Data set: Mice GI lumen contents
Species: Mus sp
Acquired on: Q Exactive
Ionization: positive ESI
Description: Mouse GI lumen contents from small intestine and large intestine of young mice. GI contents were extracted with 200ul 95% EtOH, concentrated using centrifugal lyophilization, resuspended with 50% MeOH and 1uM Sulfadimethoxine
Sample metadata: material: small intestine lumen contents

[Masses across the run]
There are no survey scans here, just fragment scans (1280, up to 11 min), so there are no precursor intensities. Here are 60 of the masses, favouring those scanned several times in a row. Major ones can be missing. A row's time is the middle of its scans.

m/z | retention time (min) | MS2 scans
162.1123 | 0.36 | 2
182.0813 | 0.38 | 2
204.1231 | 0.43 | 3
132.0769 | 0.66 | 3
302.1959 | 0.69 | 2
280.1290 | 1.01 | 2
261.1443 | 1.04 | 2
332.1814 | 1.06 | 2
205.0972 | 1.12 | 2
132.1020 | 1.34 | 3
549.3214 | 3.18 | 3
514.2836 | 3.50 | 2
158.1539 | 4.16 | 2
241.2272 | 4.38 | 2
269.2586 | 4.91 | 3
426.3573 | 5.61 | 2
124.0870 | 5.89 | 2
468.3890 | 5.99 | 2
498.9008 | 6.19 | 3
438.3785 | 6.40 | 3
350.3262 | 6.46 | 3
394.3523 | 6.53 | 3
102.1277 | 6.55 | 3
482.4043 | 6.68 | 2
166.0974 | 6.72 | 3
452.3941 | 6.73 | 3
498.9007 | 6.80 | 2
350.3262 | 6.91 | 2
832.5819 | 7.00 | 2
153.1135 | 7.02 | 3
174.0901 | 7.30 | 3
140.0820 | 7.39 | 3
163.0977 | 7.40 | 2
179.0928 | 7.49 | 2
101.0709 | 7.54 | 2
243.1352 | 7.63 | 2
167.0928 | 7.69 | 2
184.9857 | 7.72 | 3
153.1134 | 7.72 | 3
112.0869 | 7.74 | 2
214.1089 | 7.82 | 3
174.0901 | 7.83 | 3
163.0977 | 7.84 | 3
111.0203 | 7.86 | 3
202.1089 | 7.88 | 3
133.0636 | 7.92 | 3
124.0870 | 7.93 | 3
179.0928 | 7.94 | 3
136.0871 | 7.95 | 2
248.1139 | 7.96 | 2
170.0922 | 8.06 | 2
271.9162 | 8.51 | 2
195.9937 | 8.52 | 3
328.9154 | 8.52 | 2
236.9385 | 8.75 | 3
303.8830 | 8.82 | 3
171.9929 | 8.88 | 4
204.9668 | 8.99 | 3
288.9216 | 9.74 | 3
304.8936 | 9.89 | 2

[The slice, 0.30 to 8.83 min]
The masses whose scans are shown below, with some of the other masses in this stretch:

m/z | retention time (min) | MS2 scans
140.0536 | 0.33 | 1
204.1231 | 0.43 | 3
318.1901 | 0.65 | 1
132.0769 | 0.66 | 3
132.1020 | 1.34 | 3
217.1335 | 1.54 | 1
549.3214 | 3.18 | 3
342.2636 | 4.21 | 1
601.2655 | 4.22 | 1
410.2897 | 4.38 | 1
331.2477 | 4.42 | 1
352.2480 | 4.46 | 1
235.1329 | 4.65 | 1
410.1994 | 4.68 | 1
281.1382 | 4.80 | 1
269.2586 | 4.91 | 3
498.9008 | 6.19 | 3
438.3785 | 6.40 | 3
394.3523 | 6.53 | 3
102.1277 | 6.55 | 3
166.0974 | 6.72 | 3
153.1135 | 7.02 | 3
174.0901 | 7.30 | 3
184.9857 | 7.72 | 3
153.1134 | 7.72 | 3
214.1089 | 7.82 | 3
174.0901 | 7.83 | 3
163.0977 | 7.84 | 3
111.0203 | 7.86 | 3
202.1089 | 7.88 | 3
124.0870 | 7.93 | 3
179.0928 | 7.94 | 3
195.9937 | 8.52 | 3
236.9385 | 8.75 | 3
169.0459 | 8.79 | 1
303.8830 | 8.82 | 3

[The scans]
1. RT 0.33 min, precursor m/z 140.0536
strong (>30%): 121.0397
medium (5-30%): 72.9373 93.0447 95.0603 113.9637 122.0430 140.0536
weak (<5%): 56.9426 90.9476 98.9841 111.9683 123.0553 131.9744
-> No confident match or formula.

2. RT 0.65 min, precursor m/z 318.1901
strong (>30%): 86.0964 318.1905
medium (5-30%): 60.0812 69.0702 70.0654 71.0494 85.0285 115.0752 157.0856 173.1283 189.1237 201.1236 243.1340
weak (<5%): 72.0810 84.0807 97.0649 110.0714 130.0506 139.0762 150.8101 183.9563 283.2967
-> Tentative composition C15H28NO6+. This scan alone may not settle the call.
Peak formulas, by exact mass:
- 60.0812 = C3H10N+
- 69.0702 = C5H9+
- 70.0654 = C4H8N+
- 71.0494 = C4H7O+
- 85.0285 = C4H5O2+
- 86.0964 = C5H12N+
- 97.0649 = C6H9O+
- 115.0752 = C6H11O2+
- 139.0762 = C8H11O2+
- 157.0856 = C8H13O3+
- 318.1905 = C15H28NO6+ (precursor)

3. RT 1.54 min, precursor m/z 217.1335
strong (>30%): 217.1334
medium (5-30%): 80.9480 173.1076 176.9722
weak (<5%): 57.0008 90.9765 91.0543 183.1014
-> By mass alone: 173.1076 C11H13N2+, 91.0543 C7H7+.

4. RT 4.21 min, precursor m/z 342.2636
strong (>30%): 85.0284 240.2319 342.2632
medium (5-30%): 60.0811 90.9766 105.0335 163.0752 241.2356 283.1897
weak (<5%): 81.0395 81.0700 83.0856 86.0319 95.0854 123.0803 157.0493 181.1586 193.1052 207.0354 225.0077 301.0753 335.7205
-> Level 3: CAR 12:1 | C19H35NO4 | [M+H]+.
Peak formulas, by exact mass:
- 60.0811 = C3H10N+
- 81.0700 = C6H9+
- 85.0284 = C4H5O2+
- 105.0335 = C7H5O+
- 123.0803 = C8H11O+
- 157.0493 = C7H9O4+
- 163.0752 = C10H11O2+
- 181.1586 = C12H21O+
- 240.2319 = C15H30NO+
- 283.1897 = C16H27O4+ (loss of C3H9N)
- 342.2632 = C19H36NO4+ (precursor)

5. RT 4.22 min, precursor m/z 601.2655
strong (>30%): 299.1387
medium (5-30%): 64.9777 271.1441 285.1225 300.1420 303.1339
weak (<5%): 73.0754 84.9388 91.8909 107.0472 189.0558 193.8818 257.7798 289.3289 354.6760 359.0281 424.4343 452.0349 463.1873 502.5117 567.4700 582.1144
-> Ion C33H37N4O7+, likely [M+H]+ of C33H36N4O7; structure open. Class: Tetrapyrroles and derivatives.
Peak formulas, by exact mass:
- 271.1441 = C16H19N2O2+
- 285.1225 = C16H17N2O3+
- 299.1387 = C17H19N2O3+
- 303.1339 = C16H19N2O4+
- 463.1873 = C26H27N2O6+
Possible structures for C33H36N4O7 [M+H]+ (probability):
- C=CC1=C(C)C(=Cc2[nH]c(Cc3[nH]c(C=C4NC(=O)C(C)=C4C=C)c(C)c3CCC(=O)O)c(CCC(=O)O)c2C)[NH+]([O-])C1=O (5%)
- C=CC1=C(C)C(=Cc2[nH]c(Cc3[nH]c(C4OC45NC(=O)C(C)=C5C=C)c(C)c3CCC(=O)O)c(CCC(=O)O)c2C)NC1=O (4%)
- C=CC1=C(C)C(=Cc2[nH]c(Cc3[nH]c(C=C4NC(=O)C(C)=C4C4CO4)c(C)c3CCC(=O)O)c(CCC(=O)O)c2C)NC1=O (in silico) (4%)
- not listed (87%)

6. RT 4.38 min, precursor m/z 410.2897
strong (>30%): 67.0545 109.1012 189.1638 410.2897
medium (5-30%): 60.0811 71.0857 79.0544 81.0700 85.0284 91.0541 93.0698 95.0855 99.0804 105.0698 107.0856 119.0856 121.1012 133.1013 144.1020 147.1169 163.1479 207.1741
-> Lipid: CAR 16:3;O (C23H39NO5, [M+H]+). The places of the oxygens and of any double bond are not determined.
Peak formulas, by exact mass:
- 60.0811 = C3H10N+
- 67.0545 = C5H7+
- 71.0857 = C5H11+
- 79.0544 = C6H7+
- 81.0700 = C6H9+
- 85.0284 = C4H5O2+
- 91.0541 = C7H7+
- 93.0698 = C7H9+
- 95.0855 = C7H11+
- 99.0804 = C6H11O+
- 105.0698 = C8H9+
- 107.0856 = C8H11+
- 109.1012 = C8H13+
- 119.0856 = C9H11+
- 121.1012 = C9H13+
- 133.1013 = C10H13+
- 144.1020 = C7H14NO2+
- 147.1169 = C11H15+
- 163.1479 = C12H19+
- 189.1638 = C14H21+
- 207.1741 = C14H23O+
- 410.2897 = C23H40NO5+ (precursor)

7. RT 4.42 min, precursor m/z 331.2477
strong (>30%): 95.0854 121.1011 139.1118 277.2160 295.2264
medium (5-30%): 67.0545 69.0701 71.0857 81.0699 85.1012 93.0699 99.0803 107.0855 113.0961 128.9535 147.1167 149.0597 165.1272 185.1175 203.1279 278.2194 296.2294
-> Level 3: related to FA 18:1;O2, with +O (+15.9949 Da). 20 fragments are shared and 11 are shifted. Likely C18H34O5, observed as [M+H]+. The link is tentative.
Peak formulas, by exact mass:
- 67.0545 = C5H7+
- 69.0701 = C5H9+
- 71.0857 = C5H11+
- 81.0699 = C6H9+
- 85.1012 = C6H13+
- 93.0699 = C7H9+
- 95.0854 = C7H11+
- 99.0803 = C6H11O+
- 107.0855 = C8H11+
- 113.0961 = C7H13O+
- 121.1011 = C9H13+
- 139.1118 = C9H15O+
- 147.1167 = C11H15+
- 149.0597 = C9H9O2+
- 165.1272 = C11H17O+
- 203.1279 = C10H19O4+
- 277.2160 = C18H29O2+ (loss of 3 H2O)
- 295.2264 = C18H31O3+ (loss of 2 H2O)

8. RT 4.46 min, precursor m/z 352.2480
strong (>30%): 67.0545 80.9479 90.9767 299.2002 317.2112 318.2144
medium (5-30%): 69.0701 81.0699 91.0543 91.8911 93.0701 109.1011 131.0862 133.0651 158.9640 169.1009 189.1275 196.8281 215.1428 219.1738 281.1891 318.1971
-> Ion C20H34NO4+, likely [M+NH4]+ of C20H30O4; structure open.
Peak formulas, by exact mass:
- 67.0545 = C5H7+
- 69.0701 = C5H9+
- 81.0699 = C6H9+
- 91.0543 = C7H7+
- 93.0701 = C7H9+
- 109.1011 = C8H13+
- 131.0862 = C10H11+
- 133.0651 = C9H9O+
- 169.1009 = C13H13+
- 189.1275 = C13H17O+
- 219.1738 = C15H23O+
- 281.1891 = C20H25O+
- 299.2002 = C20H27O2+ (loss of 2 H2O + NH3)
- 317.2112 = C20H29O3+ (loss of H2O + NH3)

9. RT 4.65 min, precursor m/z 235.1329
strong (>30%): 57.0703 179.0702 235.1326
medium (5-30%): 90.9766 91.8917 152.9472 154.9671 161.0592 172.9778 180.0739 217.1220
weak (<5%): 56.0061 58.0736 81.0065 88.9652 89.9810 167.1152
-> Ion C14H19O3+, likely [M+H]+ of C14H18O3; structure open.
Peak formulas, by exact mass:
- 57.0703 = C4H9+
- 161.0592 = C10H9O2+ (loss of C4H10O)
- 179.0702 = C10H11O3+ (loss of C4H8)
- 217.1220 = C14H17O2+ (loss of H2O)
- 235.1326 = C14H19O3+ (precursor)
Possible structures for C14H18O3 [M+H]+ (probability):
- 7-tert-butyl-5,8-dihydroxy-3,4-dihydro-2H-naphthalen-1-one, CC(C)(C)c1cc(O)c2c(c1O)C(=O)CCC2 (9%)
- 1-(3-acetyl-5-tert-butyl-2-hydroxyphenyl)ethanone, CC(=O)c1cc(C(C)(C)C)cc(C(C)=O)c1O (4%)
- CC(C)(C)c1cc(C(=O)O)c(O)c2c1CCC2 (4%)
- not listed (83%)

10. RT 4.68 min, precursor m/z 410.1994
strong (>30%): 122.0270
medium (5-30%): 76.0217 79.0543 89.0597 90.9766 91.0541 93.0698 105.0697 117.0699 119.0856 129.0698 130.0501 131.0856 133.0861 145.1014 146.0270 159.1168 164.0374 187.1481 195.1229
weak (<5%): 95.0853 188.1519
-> Ion C21H32NO5S+, likely [M+H]+ of C21H31NO5S; structure open.
Peak formulas, by exact mass:
- 76.0217 = C2H6NS+
- 79.0543 = C6H7+
- 91.0541 = C7H7+
- 93.0698 = C7H9+
- 95.0853 = C7H11+
- 105.0697 = C8H9+
- 117.0699 = C9H9+
- 119.0856 = C9H11+
- 122.0270 = C3H8NO2S+
- 129.0698 = C10H9+
- 130.0501 = C5H8NO3+
- 131.0856 = C10H11+
- 145.1014 = C11H13+
- 146.0270 = C5H8NO2S+
- 159.1168 = C12H15+
- 164.0374 = C5H10NO3S+
- 187.1481 = C14H19+
- 195.1229 = C8H19O5+
Possible structures for C21H31NO5S [M+H]+ (probability):
- CCCCCC=CC=CC=CC=CC(CC(=O)O)SCC(NC(C)=O)C(=O)O (in silico) (20%)
- not listed (80%)

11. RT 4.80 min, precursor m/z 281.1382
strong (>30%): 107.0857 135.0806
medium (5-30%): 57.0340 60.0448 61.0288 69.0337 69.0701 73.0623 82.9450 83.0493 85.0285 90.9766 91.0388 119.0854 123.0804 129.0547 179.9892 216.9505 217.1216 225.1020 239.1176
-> The ion is C15H21O5+.
Peak formulas, by exact mass:
- 57.0340 = C3H5O+
- 61.0288 = C2H5O2+
- 69.0337 = C4H5O+
- 69.0701 = C5H9+
- 83.0493 = C5H7O+
- 85.0285 = C4H5O2+
- 91.0388 = C3H7O3+
- 107.0857 = C8H11+
- 119.0854 = C9H11+
- 123.0804 = C8H11O+
- 129.0547 = C6H9O3+
- 135.0806 = C9H11O+
- 217.1216 = C14H17O2+ (loss of CH2O2 + H2O)
Possible structures for C15H22O6 [M+H-H2O]+ (probability):
- Cc1ccc(C2OC(CO)C(O)C(C(O)CO)O2)cc1C (27%)
- Cc1ccc(C2OCC(O)C(C(O)C(O)CO)O2)cc1C (9%)
- Cc1ccc(C2OCC(O)C(C(O)C(O)CO)O2)c(C)c1 (7%)
- not listed (57%)

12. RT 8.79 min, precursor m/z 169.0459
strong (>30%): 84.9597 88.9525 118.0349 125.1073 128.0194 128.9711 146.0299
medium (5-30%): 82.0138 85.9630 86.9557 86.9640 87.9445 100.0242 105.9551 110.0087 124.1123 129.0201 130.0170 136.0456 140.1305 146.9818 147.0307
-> Unknown.

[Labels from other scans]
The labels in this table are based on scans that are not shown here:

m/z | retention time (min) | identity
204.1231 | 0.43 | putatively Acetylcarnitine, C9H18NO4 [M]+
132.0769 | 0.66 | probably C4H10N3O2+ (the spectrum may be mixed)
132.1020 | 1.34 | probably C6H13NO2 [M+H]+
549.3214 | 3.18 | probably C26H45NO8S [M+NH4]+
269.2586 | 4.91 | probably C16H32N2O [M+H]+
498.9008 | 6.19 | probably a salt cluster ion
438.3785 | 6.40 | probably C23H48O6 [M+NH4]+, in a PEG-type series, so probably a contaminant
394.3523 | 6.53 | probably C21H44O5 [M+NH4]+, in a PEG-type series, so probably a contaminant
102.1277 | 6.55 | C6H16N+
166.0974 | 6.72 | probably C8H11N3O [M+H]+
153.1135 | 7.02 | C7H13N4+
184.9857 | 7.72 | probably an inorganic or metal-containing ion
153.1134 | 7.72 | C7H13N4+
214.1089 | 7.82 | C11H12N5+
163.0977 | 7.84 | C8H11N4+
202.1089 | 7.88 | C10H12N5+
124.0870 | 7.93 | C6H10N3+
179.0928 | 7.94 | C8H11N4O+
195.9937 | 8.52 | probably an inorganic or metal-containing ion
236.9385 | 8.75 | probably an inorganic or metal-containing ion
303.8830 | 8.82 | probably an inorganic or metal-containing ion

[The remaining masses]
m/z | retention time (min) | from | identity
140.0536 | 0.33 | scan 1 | no label
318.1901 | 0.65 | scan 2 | tentatively C15H28NO6+
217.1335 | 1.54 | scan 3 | no label
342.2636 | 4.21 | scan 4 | CAR 12:1, C19H35NO4 [M+H]+
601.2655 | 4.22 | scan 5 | probably C33H36N4O7 [M+H]+
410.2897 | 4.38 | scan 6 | CAR 16:3;O, C23H39NO5 [M+H]+
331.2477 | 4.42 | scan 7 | probably C18H34O5 [M+H]+
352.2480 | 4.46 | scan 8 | probably C20H30O4 [M+NH4]+
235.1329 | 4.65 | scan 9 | probably C14H18O3 [M+H]+
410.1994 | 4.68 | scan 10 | probably C21H31NO5S [M+H]+
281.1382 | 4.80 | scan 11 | C15H21O5+
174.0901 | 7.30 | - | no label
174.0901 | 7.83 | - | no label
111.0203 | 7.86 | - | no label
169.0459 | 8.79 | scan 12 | no label